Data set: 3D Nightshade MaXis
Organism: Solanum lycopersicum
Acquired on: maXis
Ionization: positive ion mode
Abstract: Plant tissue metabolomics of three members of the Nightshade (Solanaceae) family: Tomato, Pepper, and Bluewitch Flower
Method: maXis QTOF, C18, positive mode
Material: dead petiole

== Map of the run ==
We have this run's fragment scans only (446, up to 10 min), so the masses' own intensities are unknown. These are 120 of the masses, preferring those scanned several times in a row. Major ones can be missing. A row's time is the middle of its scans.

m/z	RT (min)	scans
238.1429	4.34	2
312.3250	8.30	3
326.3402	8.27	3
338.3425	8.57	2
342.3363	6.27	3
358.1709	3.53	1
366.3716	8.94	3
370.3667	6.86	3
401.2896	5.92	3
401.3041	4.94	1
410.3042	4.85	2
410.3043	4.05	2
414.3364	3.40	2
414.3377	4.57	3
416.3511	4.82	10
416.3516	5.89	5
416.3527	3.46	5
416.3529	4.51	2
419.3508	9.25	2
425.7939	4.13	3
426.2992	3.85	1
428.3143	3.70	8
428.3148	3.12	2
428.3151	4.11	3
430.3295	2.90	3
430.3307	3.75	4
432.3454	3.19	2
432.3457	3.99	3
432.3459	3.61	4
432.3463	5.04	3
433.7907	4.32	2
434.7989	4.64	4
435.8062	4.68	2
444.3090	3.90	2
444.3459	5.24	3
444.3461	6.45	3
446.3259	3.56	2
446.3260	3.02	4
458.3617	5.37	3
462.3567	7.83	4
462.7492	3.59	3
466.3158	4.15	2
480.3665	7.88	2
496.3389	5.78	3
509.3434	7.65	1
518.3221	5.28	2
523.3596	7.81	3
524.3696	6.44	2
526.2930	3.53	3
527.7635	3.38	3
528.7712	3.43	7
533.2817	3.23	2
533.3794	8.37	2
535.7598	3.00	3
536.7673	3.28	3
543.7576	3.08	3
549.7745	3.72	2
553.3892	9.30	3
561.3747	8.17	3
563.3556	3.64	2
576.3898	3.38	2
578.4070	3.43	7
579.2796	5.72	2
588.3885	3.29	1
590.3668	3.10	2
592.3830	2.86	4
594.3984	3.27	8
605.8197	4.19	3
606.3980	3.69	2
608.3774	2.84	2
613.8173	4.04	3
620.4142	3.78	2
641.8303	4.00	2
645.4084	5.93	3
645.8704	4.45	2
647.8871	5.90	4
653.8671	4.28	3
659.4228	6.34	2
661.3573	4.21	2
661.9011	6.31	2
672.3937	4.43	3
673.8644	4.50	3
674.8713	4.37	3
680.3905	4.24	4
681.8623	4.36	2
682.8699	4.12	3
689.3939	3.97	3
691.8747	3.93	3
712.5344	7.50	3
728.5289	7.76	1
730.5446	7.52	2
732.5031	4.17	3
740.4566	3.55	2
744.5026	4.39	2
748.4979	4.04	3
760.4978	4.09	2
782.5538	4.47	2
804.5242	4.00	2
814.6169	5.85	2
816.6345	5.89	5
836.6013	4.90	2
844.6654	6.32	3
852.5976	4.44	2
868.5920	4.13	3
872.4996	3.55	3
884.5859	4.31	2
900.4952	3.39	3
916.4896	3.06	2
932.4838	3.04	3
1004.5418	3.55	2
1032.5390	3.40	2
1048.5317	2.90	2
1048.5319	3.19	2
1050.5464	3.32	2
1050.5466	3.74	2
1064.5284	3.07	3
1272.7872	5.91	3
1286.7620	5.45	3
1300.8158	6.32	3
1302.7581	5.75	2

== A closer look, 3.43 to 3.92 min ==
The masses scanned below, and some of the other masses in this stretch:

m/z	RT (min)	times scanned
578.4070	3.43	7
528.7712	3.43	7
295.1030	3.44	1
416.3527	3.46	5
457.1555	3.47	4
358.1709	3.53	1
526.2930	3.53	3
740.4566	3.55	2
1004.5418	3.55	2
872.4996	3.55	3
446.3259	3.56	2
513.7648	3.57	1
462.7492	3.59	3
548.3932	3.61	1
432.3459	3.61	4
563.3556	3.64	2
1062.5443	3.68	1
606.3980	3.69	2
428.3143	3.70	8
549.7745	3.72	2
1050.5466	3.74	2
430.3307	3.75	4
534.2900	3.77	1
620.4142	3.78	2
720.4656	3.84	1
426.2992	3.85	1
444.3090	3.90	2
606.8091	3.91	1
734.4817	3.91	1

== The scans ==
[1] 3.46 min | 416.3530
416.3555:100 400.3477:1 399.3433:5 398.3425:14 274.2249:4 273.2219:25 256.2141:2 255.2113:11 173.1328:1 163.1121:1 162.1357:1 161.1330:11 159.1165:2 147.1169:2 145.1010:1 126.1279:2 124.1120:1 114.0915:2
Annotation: Tentative: Tomatidine (C27H45NO2, [M+H]+), CC1CCC2(NC1)OC1CC3C4CCC5CC(O)CCC5(C)C4CCC3(C)C1C2C, or a close isomer.
Assigned peaks: 114.0915: C6H12NO+; 124.1120: C8H14N+; 145.1010: C11H13+; 159.1165: C12H15+; 398.3425: C27H44NO+

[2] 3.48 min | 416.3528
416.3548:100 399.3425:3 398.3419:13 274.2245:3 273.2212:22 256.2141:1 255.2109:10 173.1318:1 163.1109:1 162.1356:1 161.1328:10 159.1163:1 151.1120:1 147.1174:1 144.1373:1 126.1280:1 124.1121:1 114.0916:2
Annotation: Level 2: Tomatidine | C27H45NO2 | [M+H]+ | C1CC2(C)C(CC3OC4(CCC(C)CN4)C(C)C32)C2CCC3CC(O)CCC3(C)C12.
Assigned peaks: 114.0916: C6H12NO+; 124.1121: C8H14N+; 159.1163: C12H15+; 398.3419: C27H44NO+

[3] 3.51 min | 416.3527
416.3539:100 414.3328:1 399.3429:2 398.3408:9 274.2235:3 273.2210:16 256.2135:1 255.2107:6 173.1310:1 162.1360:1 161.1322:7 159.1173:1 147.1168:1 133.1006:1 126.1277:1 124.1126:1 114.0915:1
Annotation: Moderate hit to Tomatidine, CC1CCC2(NC1)OC1CC3C4CCC5CC(O)CCC5(C)C4CCC3(C)C1C2C; C27H45NO2 as [M+H]+. The formula is firmer than the structure.
Assigned peaks: 114.0915: C6H12NO+; 124.1126: C8H14N+; 159.1173: C12H15+; 398.3408: C27H44NO+

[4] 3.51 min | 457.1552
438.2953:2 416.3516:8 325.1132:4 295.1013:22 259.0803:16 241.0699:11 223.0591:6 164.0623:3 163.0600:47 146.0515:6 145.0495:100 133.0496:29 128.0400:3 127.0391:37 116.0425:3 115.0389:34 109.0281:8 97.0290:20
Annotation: The ion is C17H29O14+. Estimated probability 0.97.
Assigned peaks: 97.0290: C5H5O2+; 109.0281: C6H5O2+; 115.0389: C5H7O3+; 133.0496: C5H9O4+; 163.0600: C6H11O5+; 223.0591: C11H11O5+; 241.0699: C11H13O6+; 259.0803: C11H15O7+; 295.1013: C11H19O9+; 325.1132: C12H21O10+

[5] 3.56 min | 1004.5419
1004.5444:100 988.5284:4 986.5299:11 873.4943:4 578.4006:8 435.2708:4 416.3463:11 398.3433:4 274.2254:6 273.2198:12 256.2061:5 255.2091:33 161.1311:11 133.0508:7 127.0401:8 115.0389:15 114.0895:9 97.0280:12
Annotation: C49H82NO20+; most likely C49H81NO20 as [M+H]+. No structure assigned. Estimated probability 0.80.
Assigned peaks: 97.0280: C5H5O2+; 115.0389: C5H7O3+; 256.2061: C18H26N+; 398.3433: C27H44NO+; 873.4943: C48H73O14+; 986.5299: C49H80NO19+; 1004.5444: precursor

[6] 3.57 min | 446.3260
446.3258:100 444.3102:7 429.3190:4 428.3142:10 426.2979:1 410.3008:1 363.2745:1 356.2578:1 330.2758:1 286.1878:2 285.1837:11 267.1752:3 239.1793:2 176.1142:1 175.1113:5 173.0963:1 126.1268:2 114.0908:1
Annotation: The ion is C27H44NO4+. Estimated probability 0.99.
Assigned peaks: 114.0908: C6H12NO+; 173.0963: C12H13O+; 175.1113: C12H15O+; 239.1793: C18H23+; 285.1837: C19H25O2+; 356.2578: C23H34NO2+; 428.3142: C27H42NO3+; 446.3258: precursor

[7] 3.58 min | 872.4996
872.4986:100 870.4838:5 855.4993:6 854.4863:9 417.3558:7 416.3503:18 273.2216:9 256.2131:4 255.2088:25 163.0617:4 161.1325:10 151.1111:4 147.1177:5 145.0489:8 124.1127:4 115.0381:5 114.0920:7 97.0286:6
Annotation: C44H74NO16+; most likely C44H73NO16 as [M+H]+. No structure assigned. Estimated probability 0.97. Likely class: Steroids and steroid derivatives.
Possible structures for C44H73NO16 [M+H]+ (probability): CC1CCC2(NC1)OC1CC3C4CCC5CC(OC6OC(CO)C(OC7OC(CO)C(O)C(O)C7OC7OCC(O)C(O)C7O)C(O)C6O)CCC5(C)C4CCC3(C)C1C2C 7%; CC1CCC2(NC1)OC1CC3C4CCC5CC(OC6OC(CO)C(O)C(OC7OCC(O)C(O)C7O)C6OC6OC(CO)C(O)C(O)C6O)CCC5(C)C4CCC3(C)C1C2C (in silico) 3%; something else 90%
Assigned peaks: 97.0286: C5H5O2+; 114.0920: C6H12NO+; 115.0381: C5H7O3+; 124.1127: C8H14N+; 151.1111: C10H15O+; 854.4863: C44H72NO15+; 872.4986: precursor

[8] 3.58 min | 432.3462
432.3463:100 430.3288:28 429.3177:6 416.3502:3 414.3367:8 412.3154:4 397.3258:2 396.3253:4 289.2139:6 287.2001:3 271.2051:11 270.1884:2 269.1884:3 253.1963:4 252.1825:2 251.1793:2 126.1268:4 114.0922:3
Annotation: C27H46NO3+; most likely C27H45NO3 as [M+H]+. No structure assigned.

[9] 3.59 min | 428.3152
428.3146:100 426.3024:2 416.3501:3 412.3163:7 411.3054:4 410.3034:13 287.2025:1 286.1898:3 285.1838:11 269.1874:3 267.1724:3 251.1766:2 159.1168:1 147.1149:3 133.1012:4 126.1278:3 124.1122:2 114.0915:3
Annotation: C27H42NO3+; most likely C27H41NO3 as [M+H]+. No structure assigned. Estimated probability 0.92.
Possible structures for C27H41NO3 [M+H]+ (probability): CC1CCC2(NC1)OC1CC3C4C(=O)C=C5CC(O)CCC5(C)C4CCC3(C)C1C2C 22%; CC1CCC2(NC1)OC1CC3C4CCC5=CC(=O)CCC5(C)C4CC(O)C3(C)C1C2C 5%; something else 73%
Assigned peaks: 114.0915: C6H12NO+; 124.1122: C8H14N+; 133.1012: C10H13+; 159.1168: C12H15+; 267.1724: C19H23O+; 285.1838: C19H25O2+; 287.2025: C19H27O2+; 410.3034: C27H40NO2+; 428.3146: precursor

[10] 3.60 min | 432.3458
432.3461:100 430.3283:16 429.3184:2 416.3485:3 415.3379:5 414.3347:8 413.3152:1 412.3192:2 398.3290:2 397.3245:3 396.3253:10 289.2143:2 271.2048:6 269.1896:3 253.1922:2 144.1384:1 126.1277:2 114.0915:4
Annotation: C27H46NO3+; most likely C27H45NO3 as [M+H]+. No structure assigned.

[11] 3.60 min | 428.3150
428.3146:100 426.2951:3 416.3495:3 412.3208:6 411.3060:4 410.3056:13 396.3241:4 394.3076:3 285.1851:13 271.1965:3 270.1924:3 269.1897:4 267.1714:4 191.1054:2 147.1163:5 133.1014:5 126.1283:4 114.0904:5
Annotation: The ion is C27H42NO3+. Estimated probability 1.00.
Assigned peaks: 114.0904: C6H12NO+; 133.1014: C10H13+; 191.1054: C12H15O2+; 269.1897: C19H25O+; 285.1851: C19H25O2+; 410.3056: C27H40NO2+; 428.3146: precursor

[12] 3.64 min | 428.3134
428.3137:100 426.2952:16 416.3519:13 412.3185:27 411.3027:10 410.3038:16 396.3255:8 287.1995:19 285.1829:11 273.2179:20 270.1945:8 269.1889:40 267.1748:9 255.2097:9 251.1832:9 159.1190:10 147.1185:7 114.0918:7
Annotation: C27H42NO3+; most likely C27H41NO3 as [M+H]+. No structure assigned.

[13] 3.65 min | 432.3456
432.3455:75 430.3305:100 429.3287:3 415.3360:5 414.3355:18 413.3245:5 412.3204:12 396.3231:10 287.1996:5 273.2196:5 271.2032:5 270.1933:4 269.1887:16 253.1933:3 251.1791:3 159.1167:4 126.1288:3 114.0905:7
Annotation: C27H46NO3+; most likely C27H45NO3 as [M+H]+. No structure assigned.

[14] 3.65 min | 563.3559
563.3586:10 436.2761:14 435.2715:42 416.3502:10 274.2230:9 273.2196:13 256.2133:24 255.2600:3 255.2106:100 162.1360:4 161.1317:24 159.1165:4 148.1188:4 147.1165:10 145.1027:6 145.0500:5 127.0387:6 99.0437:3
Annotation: The ion is C32H51O8+. Estimated probability 0.98.
Assigned peaks: 435.2715: C25H39O6+; 563.3586: precursor

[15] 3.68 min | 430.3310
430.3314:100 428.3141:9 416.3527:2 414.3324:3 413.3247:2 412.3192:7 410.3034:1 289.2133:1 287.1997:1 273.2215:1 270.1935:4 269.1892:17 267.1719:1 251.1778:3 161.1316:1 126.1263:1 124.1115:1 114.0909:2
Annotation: [M+H]+ of C27H43NO3; a weak lead is CC1CCC2(NC1)OC1CC3C4CC=C5CC(O)CCC5(C)C4C(O)CC3(C)C1C2C or something close to it. Estimated probability 0.50.
Possible structures for C27H43NO3 [M+H]+ (probability): CC1CCC2(NC1)OC1CC3C4CC=C5CC(O)CCC5(C)C4C(O)CC3(C)C1C2C 6%; CC1CCC2(NC1)OC1CC3C4C(O)C=C5CC(O)CCC5(C)C4CCC3(C)C1C2C 6%; CC1CCC2(NC1)OC1CC3C4CC=C5CC(O)CCC5(C)C4CC(O)C3(C)C1C2C 3%; something else 85%
Assigned peaks: 114.0909: C6H12NO+; 124.1115: C8H14N+; 269.1892: C19H25O+; 287.1997: C19H27O2+; 412.3192: C27H42NO2+; 430.3314: precursor

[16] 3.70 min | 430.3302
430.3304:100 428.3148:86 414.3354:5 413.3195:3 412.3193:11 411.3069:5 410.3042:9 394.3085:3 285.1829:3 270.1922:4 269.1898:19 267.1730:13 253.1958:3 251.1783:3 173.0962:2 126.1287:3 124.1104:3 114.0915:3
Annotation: Ion formula probably C27H44NO3+.

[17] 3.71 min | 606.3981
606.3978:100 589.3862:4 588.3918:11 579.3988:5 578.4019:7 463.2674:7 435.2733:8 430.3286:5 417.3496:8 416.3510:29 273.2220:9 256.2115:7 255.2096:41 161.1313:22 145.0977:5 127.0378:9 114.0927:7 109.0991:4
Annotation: C34H56NO8+; most likely C34H55NO8 as [M+H]+. No structure assigned. Estimated probability 0.71.
Possible structures for C34H55NO8 [M+H]+ (probability): COC(=O)C1OC(OC2CCC3(C)C(CCC4C3CCC3(C)C4CC4OC5(CCC(C)CN5)C(C)C43)C2)C(O)C(O)C1O (in silico) 13%; something else 87%
Assigned peaks: 417.3496: C31H45+; 435.2733: C25H39O6+; 463.2674: C26H39O7+; 578.4019: C33H56NO7+; 588.3918: C34H54NO7+; 606.3978: precursor

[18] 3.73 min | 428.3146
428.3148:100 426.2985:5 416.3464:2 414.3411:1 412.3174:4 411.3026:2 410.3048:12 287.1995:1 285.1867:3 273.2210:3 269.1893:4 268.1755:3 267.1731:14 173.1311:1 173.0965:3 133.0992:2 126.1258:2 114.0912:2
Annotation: The ion is C27H42NO3+. Estimated probability 1.00.
Assigned peaks: 114.0912: C6H12NO+; 173.0965: C12H13O+; 173.1311: C13H17+; 267.1731: C19H23O+; 269.1893: C19H25O+; 285.1867: C19H25O2+; 287.1995: C19H27O2+; 410.3048: C27H40NO2+; 428.3148: precursor

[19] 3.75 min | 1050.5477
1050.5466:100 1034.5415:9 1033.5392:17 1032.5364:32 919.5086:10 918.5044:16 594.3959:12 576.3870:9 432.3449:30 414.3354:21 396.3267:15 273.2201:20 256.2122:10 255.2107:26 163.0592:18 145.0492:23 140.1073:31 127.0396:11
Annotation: C50H84NO22+; most likely C50H83NO22 as [M+H]+. No structure assigned. Estimated probability 0.96. Likely class: Steroids and steroid derivatives.
Assigned peaks: 140.1073: C8H14NO+; 163.0592: C6H11O5+; 396.3267: C27H42NO+; 414.3354: C27H44NO2+; 432.3449: C27H46NO3+; 918.5044: C45H76NO18+; 1032.5364: C50H82NO21+; 1050.5466: precursor

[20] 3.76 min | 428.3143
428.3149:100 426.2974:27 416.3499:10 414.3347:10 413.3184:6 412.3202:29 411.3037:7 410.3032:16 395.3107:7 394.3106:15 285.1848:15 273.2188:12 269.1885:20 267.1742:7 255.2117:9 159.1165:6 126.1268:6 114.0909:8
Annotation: The ion is C27H42NO3+.

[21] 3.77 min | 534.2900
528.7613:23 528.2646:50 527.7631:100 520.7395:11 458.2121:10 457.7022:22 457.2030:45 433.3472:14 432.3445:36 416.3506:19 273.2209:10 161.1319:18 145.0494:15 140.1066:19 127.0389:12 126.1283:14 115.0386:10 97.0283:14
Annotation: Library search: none. Formula: undetermined. Low-mass fragments fit 115.0386 C5H7O3+.

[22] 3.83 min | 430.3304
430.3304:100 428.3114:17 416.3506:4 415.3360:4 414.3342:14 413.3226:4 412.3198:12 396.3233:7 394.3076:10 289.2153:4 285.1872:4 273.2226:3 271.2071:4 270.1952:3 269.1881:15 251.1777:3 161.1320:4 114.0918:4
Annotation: C27H44NO3+; most likely C27H43NO3 as [M+H]+. No structure assigned. Estimated probability 0.94. Likely class: Steroids and steroid derivatives.
Possible structures for C27H43NO3 [M+H]+ (probability): CC1CCC2(NC1)OC1CC3C4C(O)C=C5CC(O)CCC5(C)C4CCC3(C)C1C2C 16%; CC1CCC2(NC1)OC1CC3C4CC=C5CC(O)CCC5(C)C4C(O)CC3(C)C1C2C 12%; CC1CCC2(NC1)OC1CC3C4CC=C5CC(O)CCC5(C)C4(O)CCC3(C)C1C2C 5%; CC1CCC2(NC1)OC1C(O)C3C4CC=C5CC(O)CCC5(C)C4CCC3(C)C1C2C 4%; CC1CCC2(NC1)OC1CC3C4CC(=O)C5CC(O)CCC5(C)C4CCC3(C)C1C2C (in silico) 3%; something else 60%
Assigned peaks: 114.0918: C6H12NO+; 269.1881: C19H25O+; 271.2071: C19H27O+; 289.2153: C19H29O2+; 394.3076: C27H40NO+; 412.3198: C27H42NO2+; 430.3304: precursor

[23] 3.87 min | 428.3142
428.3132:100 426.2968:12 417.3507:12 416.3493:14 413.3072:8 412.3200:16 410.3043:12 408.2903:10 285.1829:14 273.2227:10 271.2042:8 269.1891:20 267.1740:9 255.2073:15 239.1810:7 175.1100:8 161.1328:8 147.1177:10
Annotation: Ion formula probably C27H42NO3+.

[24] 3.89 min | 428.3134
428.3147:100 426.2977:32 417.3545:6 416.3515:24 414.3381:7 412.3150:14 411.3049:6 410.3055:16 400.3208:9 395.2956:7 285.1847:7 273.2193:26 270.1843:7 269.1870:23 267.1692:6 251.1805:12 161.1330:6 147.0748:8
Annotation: The ion is C27H42NO3+. This scan alone may not settle the call.

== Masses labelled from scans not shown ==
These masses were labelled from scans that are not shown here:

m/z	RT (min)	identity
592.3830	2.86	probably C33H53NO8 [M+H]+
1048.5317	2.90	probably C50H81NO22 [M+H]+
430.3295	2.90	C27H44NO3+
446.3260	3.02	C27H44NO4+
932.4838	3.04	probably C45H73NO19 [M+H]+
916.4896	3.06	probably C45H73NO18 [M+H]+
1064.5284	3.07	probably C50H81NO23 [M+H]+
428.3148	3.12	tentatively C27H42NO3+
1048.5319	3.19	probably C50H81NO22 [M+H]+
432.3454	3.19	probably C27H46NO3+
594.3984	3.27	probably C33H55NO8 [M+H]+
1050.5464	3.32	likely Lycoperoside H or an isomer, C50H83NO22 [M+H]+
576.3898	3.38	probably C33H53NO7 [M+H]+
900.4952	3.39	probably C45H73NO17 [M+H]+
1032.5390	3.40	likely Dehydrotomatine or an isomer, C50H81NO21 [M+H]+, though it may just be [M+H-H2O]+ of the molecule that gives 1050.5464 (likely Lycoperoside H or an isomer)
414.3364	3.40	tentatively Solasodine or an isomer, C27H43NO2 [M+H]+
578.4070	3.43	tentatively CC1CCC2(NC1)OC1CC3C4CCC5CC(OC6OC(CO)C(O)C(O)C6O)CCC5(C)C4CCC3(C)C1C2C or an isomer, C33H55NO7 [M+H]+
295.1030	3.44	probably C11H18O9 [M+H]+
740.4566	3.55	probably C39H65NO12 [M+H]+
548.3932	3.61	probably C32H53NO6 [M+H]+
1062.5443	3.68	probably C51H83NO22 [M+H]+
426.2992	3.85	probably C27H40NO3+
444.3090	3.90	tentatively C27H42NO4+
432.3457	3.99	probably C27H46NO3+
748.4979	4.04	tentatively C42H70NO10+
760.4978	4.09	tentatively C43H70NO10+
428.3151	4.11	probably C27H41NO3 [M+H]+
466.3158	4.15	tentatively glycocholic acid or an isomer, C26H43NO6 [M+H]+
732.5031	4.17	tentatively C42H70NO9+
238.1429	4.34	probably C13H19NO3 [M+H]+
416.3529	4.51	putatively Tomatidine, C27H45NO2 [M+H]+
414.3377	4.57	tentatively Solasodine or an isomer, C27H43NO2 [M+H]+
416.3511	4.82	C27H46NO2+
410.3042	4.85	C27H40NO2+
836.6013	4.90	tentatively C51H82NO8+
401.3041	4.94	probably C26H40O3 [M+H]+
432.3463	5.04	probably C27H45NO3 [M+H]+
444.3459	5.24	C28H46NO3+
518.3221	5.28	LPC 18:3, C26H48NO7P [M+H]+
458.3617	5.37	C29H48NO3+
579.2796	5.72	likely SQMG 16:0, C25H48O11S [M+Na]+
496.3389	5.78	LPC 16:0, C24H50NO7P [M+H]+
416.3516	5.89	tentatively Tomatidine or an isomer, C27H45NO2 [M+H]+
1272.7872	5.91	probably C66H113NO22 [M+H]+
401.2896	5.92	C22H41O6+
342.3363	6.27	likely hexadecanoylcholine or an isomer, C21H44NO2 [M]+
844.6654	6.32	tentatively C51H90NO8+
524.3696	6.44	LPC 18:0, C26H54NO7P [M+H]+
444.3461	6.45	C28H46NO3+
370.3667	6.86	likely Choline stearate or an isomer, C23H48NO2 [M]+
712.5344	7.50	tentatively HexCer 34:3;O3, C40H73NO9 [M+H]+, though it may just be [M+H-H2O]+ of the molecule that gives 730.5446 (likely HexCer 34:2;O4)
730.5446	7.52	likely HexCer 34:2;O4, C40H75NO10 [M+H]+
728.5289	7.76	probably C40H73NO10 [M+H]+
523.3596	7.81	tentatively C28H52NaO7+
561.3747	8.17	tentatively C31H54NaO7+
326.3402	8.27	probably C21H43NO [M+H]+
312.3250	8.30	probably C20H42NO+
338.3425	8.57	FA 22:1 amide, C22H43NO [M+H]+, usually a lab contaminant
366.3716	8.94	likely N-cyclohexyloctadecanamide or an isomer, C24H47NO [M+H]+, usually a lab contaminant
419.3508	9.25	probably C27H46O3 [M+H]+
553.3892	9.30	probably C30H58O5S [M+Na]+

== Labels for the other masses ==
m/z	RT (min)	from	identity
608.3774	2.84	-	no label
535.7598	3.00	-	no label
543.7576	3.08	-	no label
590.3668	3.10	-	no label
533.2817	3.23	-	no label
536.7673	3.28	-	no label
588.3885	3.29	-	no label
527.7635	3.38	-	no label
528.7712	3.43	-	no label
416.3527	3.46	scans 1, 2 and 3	putatively Tomatidine, C27H45NO2 [M+H]+
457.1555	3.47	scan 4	C17H29O14+
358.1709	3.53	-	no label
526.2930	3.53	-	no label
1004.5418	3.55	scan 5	probably C49H81NO20 [M+H]+
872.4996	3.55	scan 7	probably C44H73NO16 [M+H]+
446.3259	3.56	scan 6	C27H44NO4+
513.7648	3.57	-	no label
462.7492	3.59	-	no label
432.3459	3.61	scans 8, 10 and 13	probably C27H45NO3 [M+H]+
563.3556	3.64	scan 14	C32H51O8+
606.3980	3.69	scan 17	probably C34H55NO8 [M+H]+
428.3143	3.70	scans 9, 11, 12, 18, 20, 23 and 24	probably C27H41NO3 [M+H]+
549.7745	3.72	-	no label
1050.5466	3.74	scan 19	probably C50H83NO22 [M+H]+
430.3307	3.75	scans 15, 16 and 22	tentatively CC1CCC2(NC1)OC1CC3C4CC=C5CC(O)CCC5(C)C4C(O)CC3(C)C1C2C or an isomer, C27H43NO3 [M+H]+
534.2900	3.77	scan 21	no label
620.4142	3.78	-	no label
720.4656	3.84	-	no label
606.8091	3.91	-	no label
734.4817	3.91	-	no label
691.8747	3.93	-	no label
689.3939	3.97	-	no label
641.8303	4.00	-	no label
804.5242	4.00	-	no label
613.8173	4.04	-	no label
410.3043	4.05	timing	probably [M+H-H2O]+ of the molecule that gives 428.3151 (C27H41NO3)
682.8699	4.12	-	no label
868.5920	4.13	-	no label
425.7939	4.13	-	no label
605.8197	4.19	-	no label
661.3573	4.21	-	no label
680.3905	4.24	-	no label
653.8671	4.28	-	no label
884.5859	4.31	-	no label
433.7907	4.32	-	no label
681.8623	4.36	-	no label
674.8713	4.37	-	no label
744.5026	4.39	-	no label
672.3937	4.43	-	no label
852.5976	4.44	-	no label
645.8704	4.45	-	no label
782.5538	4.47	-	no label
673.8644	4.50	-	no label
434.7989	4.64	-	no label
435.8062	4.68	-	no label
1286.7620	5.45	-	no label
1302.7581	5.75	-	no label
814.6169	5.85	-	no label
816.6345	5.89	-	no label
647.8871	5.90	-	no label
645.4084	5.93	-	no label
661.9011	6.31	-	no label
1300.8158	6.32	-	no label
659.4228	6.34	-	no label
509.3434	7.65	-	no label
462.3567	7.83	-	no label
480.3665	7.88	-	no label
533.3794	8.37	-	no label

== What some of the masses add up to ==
- At 4.11 min, 2 masses probably come from one molecule, C27H41NO3: 428.3151 [M+H]+ and 410.3043 [M+H-H2O]+.